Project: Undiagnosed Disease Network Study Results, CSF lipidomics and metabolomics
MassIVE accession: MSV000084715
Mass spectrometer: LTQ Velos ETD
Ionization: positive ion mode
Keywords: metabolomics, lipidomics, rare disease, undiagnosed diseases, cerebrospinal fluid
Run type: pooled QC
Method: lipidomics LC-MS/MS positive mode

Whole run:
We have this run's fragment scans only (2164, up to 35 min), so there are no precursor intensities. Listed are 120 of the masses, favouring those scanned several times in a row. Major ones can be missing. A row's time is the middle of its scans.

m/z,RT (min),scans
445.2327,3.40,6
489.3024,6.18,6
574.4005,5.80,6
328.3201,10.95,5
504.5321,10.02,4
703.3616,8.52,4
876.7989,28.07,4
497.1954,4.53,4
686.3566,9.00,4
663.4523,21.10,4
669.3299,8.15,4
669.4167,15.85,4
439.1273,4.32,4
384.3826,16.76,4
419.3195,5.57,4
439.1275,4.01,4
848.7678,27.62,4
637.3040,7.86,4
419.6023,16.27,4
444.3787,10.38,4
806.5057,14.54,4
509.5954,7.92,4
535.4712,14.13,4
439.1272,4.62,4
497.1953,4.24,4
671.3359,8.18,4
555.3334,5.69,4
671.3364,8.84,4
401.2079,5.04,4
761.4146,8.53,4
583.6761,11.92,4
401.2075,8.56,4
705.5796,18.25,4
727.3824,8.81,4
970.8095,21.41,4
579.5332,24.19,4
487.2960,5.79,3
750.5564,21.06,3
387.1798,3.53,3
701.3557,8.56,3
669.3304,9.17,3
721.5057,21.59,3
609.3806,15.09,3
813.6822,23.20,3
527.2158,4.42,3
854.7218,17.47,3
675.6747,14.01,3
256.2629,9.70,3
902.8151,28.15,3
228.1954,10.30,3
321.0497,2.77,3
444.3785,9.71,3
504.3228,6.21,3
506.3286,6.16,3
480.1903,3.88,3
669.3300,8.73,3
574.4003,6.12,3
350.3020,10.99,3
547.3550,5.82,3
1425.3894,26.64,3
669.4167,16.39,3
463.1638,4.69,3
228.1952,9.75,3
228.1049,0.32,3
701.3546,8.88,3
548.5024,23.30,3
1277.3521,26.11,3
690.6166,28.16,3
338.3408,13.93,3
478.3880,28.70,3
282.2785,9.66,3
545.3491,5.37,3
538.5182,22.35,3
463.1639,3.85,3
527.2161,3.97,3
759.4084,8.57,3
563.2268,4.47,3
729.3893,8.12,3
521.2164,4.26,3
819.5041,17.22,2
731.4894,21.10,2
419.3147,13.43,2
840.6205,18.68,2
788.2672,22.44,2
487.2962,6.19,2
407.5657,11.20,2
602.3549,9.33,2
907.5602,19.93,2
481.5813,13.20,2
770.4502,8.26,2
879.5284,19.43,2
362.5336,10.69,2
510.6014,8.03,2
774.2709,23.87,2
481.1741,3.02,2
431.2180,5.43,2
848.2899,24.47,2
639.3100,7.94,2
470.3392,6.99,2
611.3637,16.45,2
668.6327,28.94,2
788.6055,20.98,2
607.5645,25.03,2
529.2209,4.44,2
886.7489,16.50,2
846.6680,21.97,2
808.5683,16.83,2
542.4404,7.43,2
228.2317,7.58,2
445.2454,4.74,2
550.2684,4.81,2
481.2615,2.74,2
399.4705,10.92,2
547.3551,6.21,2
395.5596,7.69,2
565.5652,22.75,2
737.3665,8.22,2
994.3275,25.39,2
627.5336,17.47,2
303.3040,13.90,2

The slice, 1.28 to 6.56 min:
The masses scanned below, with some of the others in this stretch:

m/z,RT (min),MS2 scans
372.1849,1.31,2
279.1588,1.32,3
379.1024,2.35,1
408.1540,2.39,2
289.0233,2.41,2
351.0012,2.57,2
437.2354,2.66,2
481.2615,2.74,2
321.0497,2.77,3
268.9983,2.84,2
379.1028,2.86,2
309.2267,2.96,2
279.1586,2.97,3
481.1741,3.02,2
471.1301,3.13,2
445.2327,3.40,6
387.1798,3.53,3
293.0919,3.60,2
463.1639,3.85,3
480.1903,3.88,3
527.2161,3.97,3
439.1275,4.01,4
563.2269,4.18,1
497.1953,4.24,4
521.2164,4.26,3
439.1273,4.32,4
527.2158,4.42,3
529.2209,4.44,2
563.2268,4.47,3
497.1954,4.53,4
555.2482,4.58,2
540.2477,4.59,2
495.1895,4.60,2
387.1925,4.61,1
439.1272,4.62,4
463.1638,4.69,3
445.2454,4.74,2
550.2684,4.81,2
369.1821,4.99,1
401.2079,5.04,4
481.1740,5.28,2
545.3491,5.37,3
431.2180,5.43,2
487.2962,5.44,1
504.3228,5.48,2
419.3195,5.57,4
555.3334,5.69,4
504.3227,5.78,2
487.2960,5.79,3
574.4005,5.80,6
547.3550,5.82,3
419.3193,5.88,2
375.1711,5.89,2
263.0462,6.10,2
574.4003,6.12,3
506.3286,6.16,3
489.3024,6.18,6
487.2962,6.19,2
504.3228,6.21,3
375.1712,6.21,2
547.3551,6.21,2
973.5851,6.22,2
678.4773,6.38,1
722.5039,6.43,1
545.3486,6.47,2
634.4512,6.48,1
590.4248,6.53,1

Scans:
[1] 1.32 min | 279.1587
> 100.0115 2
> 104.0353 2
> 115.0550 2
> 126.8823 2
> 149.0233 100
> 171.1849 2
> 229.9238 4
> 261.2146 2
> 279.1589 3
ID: C16H23O4+; most likely C16H22O4 as [M+H]+. No structure assigned. Estimated probability 0.92. Likely class: Benzene and substituted derivatives.
Annotated peaks: 279.1589 C16H23O4+ (precursor) | 149.0233 C8H5O3+
Candidates for C16H22O4 [M+H]+, with the chance of each: Dibutyl phthalate, CCCCOC(=O)c1ccccc1C(=O)OCCCC: 0.30 | Diisobutyl phthalate, CC(C)COC(=O)c1ccccc1C(=O)OCC(C)C: 0.07 | Octyl hydrogen phthalate, CCCCCCCCOC(=O)c1ccccc1C(=O)O: 0.06 | something else: 0.57

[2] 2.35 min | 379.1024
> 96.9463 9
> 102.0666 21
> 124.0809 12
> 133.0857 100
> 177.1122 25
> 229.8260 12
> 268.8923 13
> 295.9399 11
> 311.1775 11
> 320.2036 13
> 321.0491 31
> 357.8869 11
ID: Small ions: 133.0857 C6H13O3+, 102.0666 C3H8N3O+.

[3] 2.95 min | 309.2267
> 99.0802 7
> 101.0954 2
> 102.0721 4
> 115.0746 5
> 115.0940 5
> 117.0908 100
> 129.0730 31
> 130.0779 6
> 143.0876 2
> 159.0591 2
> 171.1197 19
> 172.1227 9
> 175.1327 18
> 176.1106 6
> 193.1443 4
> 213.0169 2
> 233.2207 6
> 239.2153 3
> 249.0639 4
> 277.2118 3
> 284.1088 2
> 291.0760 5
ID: C15H33O6+; most likely C15H32O6 as [M+H]+. No structure assigned. Estimated probability 0.90. Likely class: Organooxygen compounds.
Annotated peaks: 175.1327 C9H19O3+ | 117.0908 C6H13O2+ | 115.0746 C6H11O2+ | 99.0802 C6H11O+
Candidates for C15H32O6 [M+H]+, with the chance of each: PPG (5), CC(O)COC(C)COC(C)COC(C)COC(C)CO: 0.08 | OCCCOCCCOCCCOCCCOCCCO: 0.07 | something else: 0.85

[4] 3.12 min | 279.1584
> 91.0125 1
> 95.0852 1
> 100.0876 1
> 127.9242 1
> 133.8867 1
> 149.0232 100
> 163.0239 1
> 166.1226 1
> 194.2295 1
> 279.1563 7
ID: C16H23O4+; most likely C16H22O4 as [M+H]+. No structure assigned. Estimated probability 0.96. Likely class: Benzene and substituted derivatives.
Annotated peaks: 279.1563 C16H23O4+ (precursor) | 149.0232 C8H5O3+
Candidates for C16H22O4 [M+H]+, with the chance of each: Dibutyl phthalate, CCCCOC(=O)c1ccccc1C(=O)OCCCC: 0.47 | Diisobutyl phthalate, CC(C)COC(=O)c1ccccc1C(=O)OCC(C)C: 0.07 | Octyl hydrogen phthalate, CCCCCCCCOC(=O)c1ccccc1C(=O)O: 0.04 | something else: 0.42

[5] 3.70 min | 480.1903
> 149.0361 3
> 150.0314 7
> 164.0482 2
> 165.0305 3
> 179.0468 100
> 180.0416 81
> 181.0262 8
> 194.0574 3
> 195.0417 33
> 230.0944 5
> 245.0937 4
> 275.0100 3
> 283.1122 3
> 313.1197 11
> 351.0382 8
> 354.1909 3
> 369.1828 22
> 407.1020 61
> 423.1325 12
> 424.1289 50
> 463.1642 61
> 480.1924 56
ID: Neutral losses: NH3 to 463.1642, C4H8 to 424.1289. Ranked ion formulas (unconfirmed): C20H36NO8P2+, score 0.24.

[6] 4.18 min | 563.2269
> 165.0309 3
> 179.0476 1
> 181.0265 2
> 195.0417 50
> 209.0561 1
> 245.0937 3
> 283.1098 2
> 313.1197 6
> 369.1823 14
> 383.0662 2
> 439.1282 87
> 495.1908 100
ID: No annotation.

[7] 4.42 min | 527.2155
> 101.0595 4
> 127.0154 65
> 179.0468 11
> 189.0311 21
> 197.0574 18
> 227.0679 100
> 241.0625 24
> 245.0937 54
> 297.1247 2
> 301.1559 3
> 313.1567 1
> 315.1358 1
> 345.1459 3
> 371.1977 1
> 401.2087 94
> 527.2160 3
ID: C22H41O10P2+; most likely C22H40O10P2 as [M+H]+. No structure assigned. Estimated probability 0.81.
Annotated peaks: 527.2160 C22H41O10P2+ (precursor) | 401.2087 C20H34O6P+ | 245.0937 C11H18O4P+ | 241.0625 C11H14O4P+ | 227.0679 C7H16O6P+ | 197.0574 C6H14O5P+ | 189.0311 C7H10O4P+ | 179.0468 C6H12O4P+ | 127.0154 C2H8O4P+ | 101.0595 C5H9O2+
Candidates for C22H40O10P2 [M+H]+, with the chance of each: COP(=O)(OC)OCC(CO)(CO)COP(=O)(OC)Oc1ccc(C(C)(C)C)cc1C(C)(C)C (in silico): 0.14 | something else: 0.86

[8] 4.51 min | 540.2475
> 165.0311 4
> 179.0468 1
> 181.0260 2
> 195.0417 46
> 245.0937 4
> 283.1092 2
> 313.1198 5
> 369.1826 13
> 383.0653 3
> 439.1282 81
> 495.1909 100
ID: Neutral losses: C2H7N to 495.1909. Ranked ion formulas (unconfirmed): C23H44NO9P2+, score 0.46; C28H40NNaO6P+, score 0.17.

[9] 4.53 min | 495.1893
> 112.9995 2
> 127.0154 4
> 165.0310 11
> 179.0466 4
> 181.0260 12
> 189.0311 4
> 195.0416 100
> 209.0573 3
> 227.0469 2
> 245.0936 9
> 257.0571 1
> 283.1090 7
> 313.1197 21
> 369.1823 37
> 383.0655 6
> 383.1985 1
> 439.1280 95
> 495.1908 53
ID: Neutral losses: C4H8 to 439.1280. Ranked ion formulas (unconfirmed): C21H37O9P2+, score 0.88. If right, neutral C21H36O9P2, [M+H]+. If C21H37O9P2+: assigned ions: 439.1280 C17H29O9P2+, 383.0655 C13H21O9P2+, 369.1823 C19H30O5P+, 313.1197 C15H22O5P+, 283.1090 C14H20O4P+, 245.0936 C11H18O4P+, 195.0416 C6H12O5P+, 189.0311 C7H10O4P+, 181.0260 C5H10O5P+, 179.0466 C6H12O4P+, 165.0310 C5H10O4P+.

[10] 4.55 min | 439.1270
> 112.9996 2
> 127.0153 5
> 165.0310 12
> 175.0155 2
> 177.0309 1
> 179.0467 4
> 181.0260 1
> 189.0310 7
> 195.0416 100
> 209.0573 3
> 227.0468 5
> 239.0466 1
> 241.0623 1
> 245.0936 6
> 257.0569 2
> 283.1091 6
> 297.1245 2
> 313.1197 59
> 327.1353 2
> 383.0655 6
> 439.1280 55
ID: Ranked ion formulas (unconfirmed): C17H29O9P2+, score 0.43; C22H25NaO6P+, score 0.17.

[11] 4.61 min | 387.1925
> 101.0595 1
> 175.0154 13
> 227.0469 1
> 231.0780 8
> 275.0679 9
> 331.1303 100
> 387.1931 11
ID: Neutral losses: C4H8 to 331.1303. Ranked ion formulas (unconfirmed): C19H32O6P+, score 0.44.

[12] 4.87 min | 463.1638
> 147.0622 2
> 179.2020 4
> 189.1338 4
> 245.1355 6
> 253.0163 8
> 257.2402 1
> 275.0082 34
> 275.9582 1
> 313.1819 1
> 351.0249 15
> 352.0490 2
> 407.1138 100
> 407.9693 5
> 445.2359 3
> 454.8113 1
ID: Ranked ion formulas (unconfirmed): C21H27N4O6S+, score 0.33; C29H23N2O4+, score 0.25.

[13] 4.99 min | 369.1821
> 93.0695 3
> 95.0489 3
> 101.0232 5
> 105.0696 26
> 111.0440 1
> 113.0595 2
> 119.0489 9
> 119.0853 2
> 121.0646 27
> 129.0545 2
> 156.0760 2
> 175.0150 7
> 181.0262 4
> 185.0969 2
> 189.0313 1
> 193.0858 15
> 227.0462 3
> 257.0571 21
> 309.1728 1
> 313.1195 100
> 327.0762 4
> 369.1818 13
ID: Neutral losses: C4H8 to 313.1195. Small ions: 121.0646 C8H9O+, 105.0696 C8H9+. Ranked ion formulas (unconfirmed): C19H30O5P+, score 0.48.

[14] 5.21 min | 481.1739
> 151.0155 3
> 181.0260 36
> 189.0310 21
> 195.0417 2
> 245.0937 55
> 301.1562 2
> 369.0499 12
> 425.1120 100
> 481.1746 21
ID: Neutral losses: C4H8 to 425.1120. Ranked ion formulas (unconfirmed): C20H35O9P2+, score 0.49; C25H31NaO6P+, score 0.24.

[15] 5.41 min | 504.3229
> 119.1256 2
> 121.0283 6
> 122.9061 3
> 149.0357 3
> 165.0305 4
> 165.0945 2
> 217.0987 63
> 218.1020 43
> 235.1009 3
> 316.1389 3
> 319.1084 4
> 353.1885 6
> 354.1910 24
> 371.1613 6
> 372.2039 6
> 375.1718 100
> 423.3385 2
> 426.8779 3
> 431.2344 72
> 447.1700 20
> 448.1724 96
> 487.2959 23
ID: Tentatively CC(C)(C)c1cc2c(c(C(C)(C)C)c1)OP(=O)(O)Oc1c(cc(C(C)(C)C)cc1C(C)(C)C)C2 (C29H43O4P, [M+NH4]+). A better scan would help confirm this. Estimated probability 0.57.
Annotated peaks: 487.2959 C29H44O4P+ | 431.2344 C25H36O4P+ | 375.1718 C21H28O4P+ | 217.0987 C10H18O3P+
Candidates for C29H43O4P [M+NH4]+, with the chance of each: CC(C)(C)c1cc2c(c(C(C)(C)C)c1)OP(=O)(O)Oc1c(cc(C(C)(C)C)cc1C(C)(C)C)C2: 0.57 | something else: 0.43

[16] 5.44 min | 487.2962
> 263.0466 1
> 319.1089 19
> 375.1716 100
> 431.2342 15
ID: Appears at about the same time as scan 15, and together they fit one molecule, C29H43O4P, as [M+NH4]+ there and [M+H]+ here. Tentatively CC(C)(C)c1cc2c(c(C(C)(C)C)c1)OP(=O)(O)Oc1c(cc(C(C)(C)C)cc1C(C)(C)C)C2 (C29H43O4P, [M+H]+). Estimated probability 0.54. Likely class: Organic phosphoric acids and derivatives.
Annotated peaks: 431.2342 C25H36O4P+ | 375.1716 C21H28O4P+ | 319.1089 C17H20O4P+
Candidates for C29H43O4P [M+H]+, with the chance of each: CC(C)(C)c1cc2c(c(C(C)(C)C)c1)OP(=O)(O)Oc1c(cc(C(C)(C)C)cc1C(C)(C)C)C2: 0.54 | CC(C)(C)c1ccc2c(C(C)(C)C)c1Cc1c(C(C)(C)C)ccc(c1C(C)(C)C)OP(=O)(O)O2: 0.04 | COP1(=O)Oc2c(cc(C(C)(C)C)cc2C(C)(C)C)-c2cc(C(C)(C)C)cc(C(C)(C)C)c2O1: 0.04 | CC(C)(C)c1cc2c(c(C(C)(C)C)c1)Cc1c(cc(C(C)(C)C)cc1C(C)(C)C)OP(=O)(O)O2: 0.04 | something else: 0.34

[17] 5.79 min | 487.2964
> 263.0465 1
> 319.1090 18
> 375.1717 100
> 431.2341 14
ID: Tentatively CC(C)(C)c1cc2c(c(C(C)(C)C)c1)OP(=O)(O)Oc1c(cc(C(C)(C)C)cc1C(C)(C)C)C2 (C29H43O4P, [M+H]+). Estimated probability 0.54. Likely class: Organic phosphoric acids and derivatives.
Annotated peaks: 431.2341 C25H36O4P+ | 375.1717 C21H28O4P+ | 319.1090 C17H20O4P+
Candidates for C29H43O4P [M+H]+, with the chance of each: CC(C)(C)c1cc2c(c(C(C)(C)C)c1)OP(=O)(O)Oc1c(cc(C(C)(C)C)cc1C(C)(C)C)C2: 0.54 | CC(C)(C)c1ccc2c(C(C)(C)C)c1Cc1c(C(C)(C)C)ccc(c1C(C)(C)C)OP(=O)(O)O2: 0.04 | COP1(=O)Oc2c(cc(C(C)(C)C)cc2C(C)(C)C)-c2cc(C(C)(C)C)cc(C(C)(C)C)c2O1: 0.04 | CC(C)(C)c1cc2c(c(C(C)(C)C)c1)Cc1c(cc(C(C)(C)C)cc1C(C)(C)C)OP(=O)(O)O2: 0.04 | something else: 0.34

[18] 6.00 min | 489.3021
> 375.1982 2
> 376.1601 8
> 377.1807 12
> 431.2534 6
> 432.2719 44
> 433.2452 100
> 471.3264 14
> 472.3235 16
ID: Tentative composition C29H44O4P+. The selected precursor is its M+2 isotope peak.

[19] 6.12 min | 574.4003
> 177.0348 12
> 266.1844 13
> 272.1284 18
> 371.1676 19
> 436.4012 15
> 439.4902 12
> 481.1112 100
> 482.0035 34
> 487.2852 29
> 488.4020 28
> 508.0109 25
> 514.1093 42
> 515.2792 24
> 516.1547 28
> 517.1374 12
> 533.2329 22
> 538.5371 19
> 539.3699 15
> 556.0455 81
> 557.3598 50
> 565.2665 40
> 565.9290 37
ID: Neutral losses: C3H2O3 to 488.4020.

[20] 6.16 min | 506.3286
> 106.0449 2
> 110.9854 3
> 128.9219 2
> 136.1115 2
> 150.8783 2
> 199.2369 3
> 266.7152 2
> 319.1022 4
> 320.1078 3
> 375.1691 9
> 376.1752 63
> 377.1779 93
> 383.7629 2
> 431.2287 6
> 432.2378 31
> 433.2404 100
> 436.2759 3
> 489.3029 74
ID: Tentative composition C29H47NO4P+. The selected precursor is its M+2 isotope peak.

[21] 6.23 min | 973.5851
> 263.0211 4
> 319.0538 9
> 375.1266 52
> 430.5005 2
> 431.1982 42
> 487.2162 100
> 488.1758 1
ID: Tentative composition C58H87O8P2+. A better scan would help confirm this. Estimated probability 0.82.
Annotated peaks: 487.2162 C27H37O4P2+ | 431.1982 C24H32O5P+ | 375.1266 C20H25O3P2+

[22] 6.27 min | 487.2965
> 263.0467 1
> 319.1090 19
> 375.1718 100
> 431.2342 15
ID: Tentatively CC(C)(C)c1cc2c(c(C(C)(C)C)c1)OP(=O)(O)Oc1c(cc(C(C)(C)C)cc1C(C)(C)C)C2 (C29H43O4P, [M+H]+). Estimated probability 0.54. Likely class: Organic phosphoric acids and derivatives.
Annotated peaks: 431.2342 C25H36O4P+ | 375.1718 C21H28O4P+ | 319.1090 C17H20O4P+
Candidates for C29H43O4P [M+H]+, with the chance of each: CC(C)(C)c1cc2c(c(C(C)(C)C)c1)OP(=O)(O)Oc1c(cc(C(C)(C)C)cc1C(C)(C)C)C2: 0.54 | CC(C)(C)c1ccc2c(C(C)(C)C)c1Cc1c(C(C)(C)C)ccc(c1C(C)(C)C)OP(=O)(O)O2: 0.04 | COP1(=O)Oc2c(cc(C(C)(C)C)cc2C(C)(C)C)-c2cc(C(C)(C)C)cc(C(C)(C)C)c2O1: 0.04 | CC(C)(C)c1cc2c(c(C(C)(C)C)c1)Cc1c(cc(C(C)(C)C)cc1C(C)(C)C)OP(=O)(O)O2: 0.04 | something else: 0.34

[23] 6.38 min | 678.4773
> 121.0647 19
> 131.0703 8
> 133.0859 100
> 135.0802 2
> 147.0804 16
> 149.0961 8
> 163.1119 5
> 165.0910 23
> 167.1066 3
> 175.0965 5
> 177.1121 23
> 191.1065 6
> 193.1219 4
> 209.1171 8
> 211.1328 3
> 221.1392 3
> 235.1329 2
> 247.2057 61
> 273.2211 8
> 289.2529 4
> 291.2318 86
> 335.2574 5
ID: [M+NH4]+ of C35H64O11; a weak lead is CCCCCCCCCc1ccc(OCCOCCOCCOCCOCCOCCOCCOCCOCCOCCO)cc1 or something close to it. Estimated probability 0.53. Likely class: Phenol ethers.
Annotated peaks: 335.2574 C21H35O3+ | 291.2318 C19H31O2+ | 273.2211 C19H29O+ | 247.2057 C17H27O+ | 209.1171 C12H17O3+ | 191.1065 C12H15O2+ | 177.1121 C8H17O4+ | 175.0965 C8H15O4+ | 165.0910 C10H13O2+ | 163.1119 C11H15O+ | 149.0961 C10H13O+ | 147.0804 C10H11O+ | 133.0859 C6H13O3+ | 131.0703 C6H11O3+ | 121.0647 C8H9O+
Candidates for C35H64O11 [M+NH4]+, with the chance of each: CCCCCCCCCc1ccc(OCCOCCOCCOCCOCCOCCOCCOCCOCCOCCO)cc1: 0.34 | CC(C)CC(C)CC(C)c1ccc(OCCOCCOCCOCCOCCOCCOCCOCCOCCOCCO)cc1: 0.06 | CCC(C)CCC(CC)c1ccc(OCCOCCOCCOCCOCCOCCOCCOCCOCCOCCO)cc1: 0.06 | CCCCCCC(C)(C)c1ccc(OCCOCCOCCOCCOCCOCCOCCOCCOCCOCCO)cc1: 0.04 | CC(C)CCCCCCc1ccc(OCCOCCOCCOCCOCCOCCOCCOCCOCCOCCO)cc1: 0.03 | something else: 0.47

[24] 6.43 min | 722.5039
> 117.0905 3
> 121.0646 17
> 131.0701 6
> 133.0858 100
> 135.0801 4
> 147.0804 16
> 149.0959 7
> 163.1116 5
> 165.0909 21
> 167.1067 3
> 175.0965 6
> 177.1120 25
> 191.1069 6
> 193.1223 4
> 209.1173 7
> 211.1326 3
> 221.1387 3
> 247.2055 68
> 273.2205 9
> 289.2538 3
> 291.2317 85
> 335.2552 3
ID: [M+NH4]+ of C37H68O12; a weak lead is CCCCCCCCCc1ccc(OCCOCCOCCOCCOCCOCCOCCOCCOCCOCCOCCO)cc1 or something close to it. Estimated probability 0.53. Likely class: Phenol ethers.
Annotated peaks: 291.2317 C19H31O2+ | 273.2205 C19H29O+ | 247.2055 C17H27O+ | 209.1173 C12H17O3+ | 193.1223 C12H17O2+ | 191.1069 C12H15O2+ | 177.1120 C8H17O4+ | 175.0965 C8H15O4+ | 165.0909 C10H13O2+ | 163.1116 C11H15O+ | 149.0959 C10H13O+ | 147.0804 C10H11O+ | 135.0801 C9H11O+ | 133.0858 C6H13O3+ | 131.0701 C6H11O3+ | 121.0646 C8H9O+
Candidates for C37H68O12 [M+NH4]+, with the chance of each: CCCCCCCCCc1ccc(OCCOCCOCCOCCOCCOCCOCCOCCOCCOCCOCCO)cc1: 0.39 | CCCCCCC(C)(C)c1ccc(OCCOCCOCCOCCOCCOCCOCCOCCOCCOCCOCCO)cc1: 0.05 | CCC(C)CCC(CC)c1ccc(OCCOCCOCCOCCOCCOCCOCCOCCOCCOCCOCCO)cc1: 0.05 | CCCCCC(C)(CC)c1ccc(OCCOCCOCCOCCOCCOCCOCCOCCOCCOCCOCCO)cc1: 0.04 | something else: 0.47

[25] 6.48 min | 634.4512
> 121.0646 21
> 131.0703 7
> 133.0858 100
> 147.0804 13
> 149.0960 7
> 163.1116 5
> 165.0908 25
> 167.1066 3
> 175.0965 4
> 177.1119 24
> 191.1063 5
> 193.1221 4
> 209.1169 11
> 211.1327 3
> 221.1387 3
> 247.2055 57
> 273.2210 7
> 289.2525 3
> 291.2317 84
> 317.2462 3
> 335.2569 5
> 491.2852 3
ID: Tentatively Nonoxynol-9, CCCCCCCCCc1ccc(OCCOCCOCCOCCOCCOCCOCCOCCOCCO)cc1 (C33H60O10, [M+NH4]+). Estimated probability 0.52. Likely class: Phenol ethers.
Annotated peaks: 335.2569 C21H35O3+ | 291.2317 C19H31O2+ | 273.2210 C19H29O+ | 247.2055 C17H27O+ | 209.1169 C12H17O3+ | 191.1063 C12H15O2+ | 177.1119 C8H17O4+ | 175.0965 C8H15O4+ | 165.0908 C10H13O2+ | 163.1116 C11H15O+ | 149.0960 C10H13O+ | 147.0804 C10H11O+ | 133.0858 C6H13O3+ | 131.0703 C6H11O3+ | 121.0646 C8H9O+
Candidates for C33H60O10 [M+NH4]+, with the chance of each: Nonoxynol-9, CCCCCCCCCc1ccc(OCCOCCOCCOCCOCCOCCOCCOCCOCCO)cc1: 0.52 | CCC(C)CCC(CC)c1ccc(OCCOCCOCCOCCOCCOCCOCCOCCOCCO)cc1: 0.07 | CCC(C)CC(C)(CC)c1ccc(OCCOCCOCCOCCOCCOCCOCCOCCOCCO)cc1: 0.06 | CCCCCCC(C)(C)c1ccc(OCCOCCOCCOCCOCCOCCOCCOCCOCCO)cc1: 0.05 | something else: 0.30

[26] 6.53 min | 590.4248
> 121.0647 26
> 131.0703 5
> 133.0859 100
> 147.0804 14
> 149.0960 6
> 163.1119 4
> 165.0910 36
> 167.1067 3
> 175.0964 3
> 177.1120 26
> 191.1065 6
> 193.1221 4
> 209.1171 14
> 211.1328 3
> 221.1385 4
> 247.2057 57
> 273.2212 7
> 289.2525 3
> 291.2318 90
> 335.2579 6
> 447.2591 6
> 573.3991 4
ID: [M+NH4]+ of C31H56O9; a weak lead is CCCCCCCCCc1ccc(OCCOCCOCCOCCOCCOCCOCCOCCO)cc1 or something close to it. Estimated probability 0.52.
Annotated peaks: 447.2591 C22H39O9+ | 291.2318 C19H31O2+ | 273.2212 C19H29O+ | 247.2057 C17H27O+ | 209.1171 C12H17O3+ | 191.1065 C12H15O2+ | 165.0910 C10H13O2+ | 163.1119 C11H15O+ | 149.0960 C10H13O+ | 147.0804 C10H11O+ | 131.0703 C6H11O3+ | 121.0647 C8H9O+
Candidates for C31H56O9 [M+NH4]+, with the chance of each: CCCCCCCCCc1ccc(OCCOCCOCCOCCOCCOCCOCCOCCO)cc1: 0.32 | CCCCCCC(C)(C)c1ccc(OCCOCCOCCOCCOCCOCCOCCOCCO)cc1: 0.06 | CCC(C)CCC(CC)c1ccc(OCCOCCOCCOCCOCCOCCOCCOCCO)cc1: 0.04 | CCCCC(CCCC)c1ccc(OCCOCCOCCOCCOCCOCCOCCOCCO)cc1: 0.04 | CCCCCC(C)(CC)c1ccc(OCCOCCOCCOCCOCCOCCOCCOCCO)cc1: 0.03 | something else: 0.51

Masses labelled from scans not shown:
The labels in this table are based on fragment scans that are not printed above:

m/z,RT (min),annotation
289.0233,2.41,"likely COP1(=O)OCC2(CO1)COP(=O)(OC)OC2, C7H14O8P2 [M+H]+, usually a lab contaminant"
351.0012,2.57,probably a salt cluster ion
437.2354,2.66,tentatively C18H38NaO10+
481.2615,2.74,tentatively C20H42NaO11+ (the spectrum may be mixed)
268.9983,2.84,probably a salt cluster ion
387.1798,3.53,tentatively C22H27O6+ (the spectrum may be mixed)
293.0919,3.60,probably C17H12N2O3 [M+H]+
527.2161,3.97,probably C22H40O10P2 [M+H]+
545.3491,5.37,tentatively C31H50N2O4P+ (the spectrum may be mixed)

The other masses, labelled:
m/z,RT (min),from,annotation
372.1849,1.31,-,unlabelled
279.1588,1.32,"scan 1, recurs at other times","probably C16H22O4 [M+H]+ (perhaps background, or a peak's tail)"
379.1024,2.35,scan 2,unlabelled
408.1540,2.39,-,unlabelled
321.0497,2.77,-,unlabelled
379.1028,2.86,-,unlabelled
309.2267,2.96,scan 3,probably C15H32O6 [M+H]+
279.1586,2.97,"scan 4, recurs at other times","probably C16H22O4 [M+H]+ (perhaps background, or a peak's tail)"
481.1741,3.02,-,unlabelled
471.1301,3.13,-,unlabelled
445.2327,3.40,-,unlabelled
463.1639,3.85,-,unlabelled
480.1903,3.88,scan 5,unlabelled
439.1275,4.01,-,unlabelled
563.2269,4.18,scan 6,unlabelled
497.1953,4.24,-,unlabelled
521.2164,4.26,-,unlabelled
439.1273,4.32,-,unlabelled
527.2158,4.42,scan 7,probably C22H40O10P2 [M+H]+
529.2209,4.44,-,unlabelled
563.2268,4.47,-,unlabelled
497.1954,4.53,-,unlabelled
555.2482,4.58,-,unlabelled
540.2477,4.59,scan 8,unlabelled
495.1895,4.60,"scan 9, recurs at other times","unlabelled (perhaps background, or a peak's tail)"
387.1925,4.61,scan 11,unlabelled
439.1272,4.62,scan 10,unlabelled
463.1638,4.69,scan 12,unlabelled
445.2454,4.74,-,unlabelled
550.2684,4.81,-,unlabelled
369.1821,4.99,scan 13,unlabelled
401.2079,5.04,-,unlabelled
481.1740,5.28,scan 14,unlabelled
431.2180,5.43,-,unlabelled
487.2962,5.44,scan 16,"tentatively CC(C)(C)c1cc2c(c(C(C)(C)C)c1)OP(=O)(O)Oc1c(cc(C(C)(C)C)cc1C(C)(C)C)C2, C29H43O4P [M+H]+, usually a lab contaminant"
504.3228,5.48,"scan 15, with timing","probably [M+NH4]+ of the molecule that gives 487.2962 (C29H43O4P), usually a lab contaminant"
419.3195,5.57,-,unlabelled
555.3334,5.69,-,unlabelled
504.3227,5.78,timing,"probably [M+NH4]+ of the molecule that gives 487.2960 (C29H43O4P), usually a lab contaminant"
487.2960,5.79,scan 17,"tentatively CC(C)(C)c1cc2c(c(C(C)(C)C)c1)OP(=O)(O)Oc1c(cc(C(C)(C)C)cc1C(C)(C)C)C2, C29H43O4P [M+H]+, usually a lab contaminant"
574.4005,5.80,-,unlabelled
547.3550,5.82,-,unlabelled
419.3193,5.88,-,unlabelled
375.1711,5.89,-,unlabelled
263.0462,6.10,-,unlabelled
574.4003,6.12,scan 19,unlabelled
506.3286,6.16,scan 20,perhaps an isotope peak of C29H47NO4P+
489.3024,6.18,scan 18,perhaps an isotope peak of C29H44O4P+
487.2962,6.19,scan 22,"tentatively CC(C)(C)c1cc2c(c(C(C)(C)C)c1)OP(=O)(O)Oc1c(cc(C(C)(C)C)cc1C(C)(C)C)C2, C29H43O4P [M+H]+, usually a lab contaminant"
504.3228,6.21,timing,"probably [M+NH4]+ of the molecule that gives 487.2962 (C29H43O4P), usually a lab contaminant"
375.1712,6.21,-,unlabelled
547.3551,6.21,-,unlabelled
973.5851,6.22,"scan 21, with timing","probably [2M+H]+ of the molecule that gives 487.2962 (C29H43O4P), usually a lab contaminant"
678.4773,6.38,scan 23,"tentatively CCCCCCCCCc1ccc(OCCOCCOCCOCCOCCOCCOCCOCCOCCOCCO)cc1 or an isomer, C35H64O11 [M+NH4]+, usually a lab contaminant"
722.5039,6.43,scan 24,"tentatively CCCCCCCCCc1ccc(OCCOCCOCCOCCOCCOCCOCCOCCOCCOCCOCCO)cc1 or an isomer, C37H68O12 [M+NH4]+, usually a lab contaminant"
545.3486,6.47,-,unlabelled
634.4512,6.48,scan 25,"tentatively Nonoxynol-9, C33H60O10 [M+NH4]+, usually a lab contaminant"
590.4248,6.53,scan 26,"tentatively CCCCCCCCCc1ccc(OCCOCCOCCOCCOCCOCCOCCOCCO)cc1 or an isomer, C31H56O9 [M+NH4]+, usually a lab contaminant"

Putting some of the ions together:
- At 5.44 min, 2 masses probably come from one molecule, tentatively CC(C)(C)c1cc2c(c(C(C)(C)C)c1)OP(=O)(O)Oc1c(cc(C(C)(C)C)cc1C(C)(C)C)C2 (C29H43O4P), usually a lab contaminant: 487.2962 [M+H]+ and 504.3228 [M+NH4]+.
- At 5.79 min, 2 masses probably come from one molecule, tentatively CC(C)(C)c1cc2c(c(C(C)(C)C)c1)OP(=O)(O)Oc1c(cc(C(C)(C)C)cc1C(C)(C)C)C2 (C29H43O4P), usually a lab contaminant: 487.2960 [M+H]+ and 504.3227 [M+NH4]+.
- At 6.19 min, 3 masses probably come from one molecule, tentatively CC(C)(C)c1cc2c(c(C(C)(C)C)c1)OP(=O)(O)Oc1c(cc(C(C)(C)C)cc1C(C)(C)C)C2 (C29H43O4P), usually a lab contaminant: 487.2962 [M+H]+, 504.3228 [M+NH4]+ and 973.5851 [2M+H]+.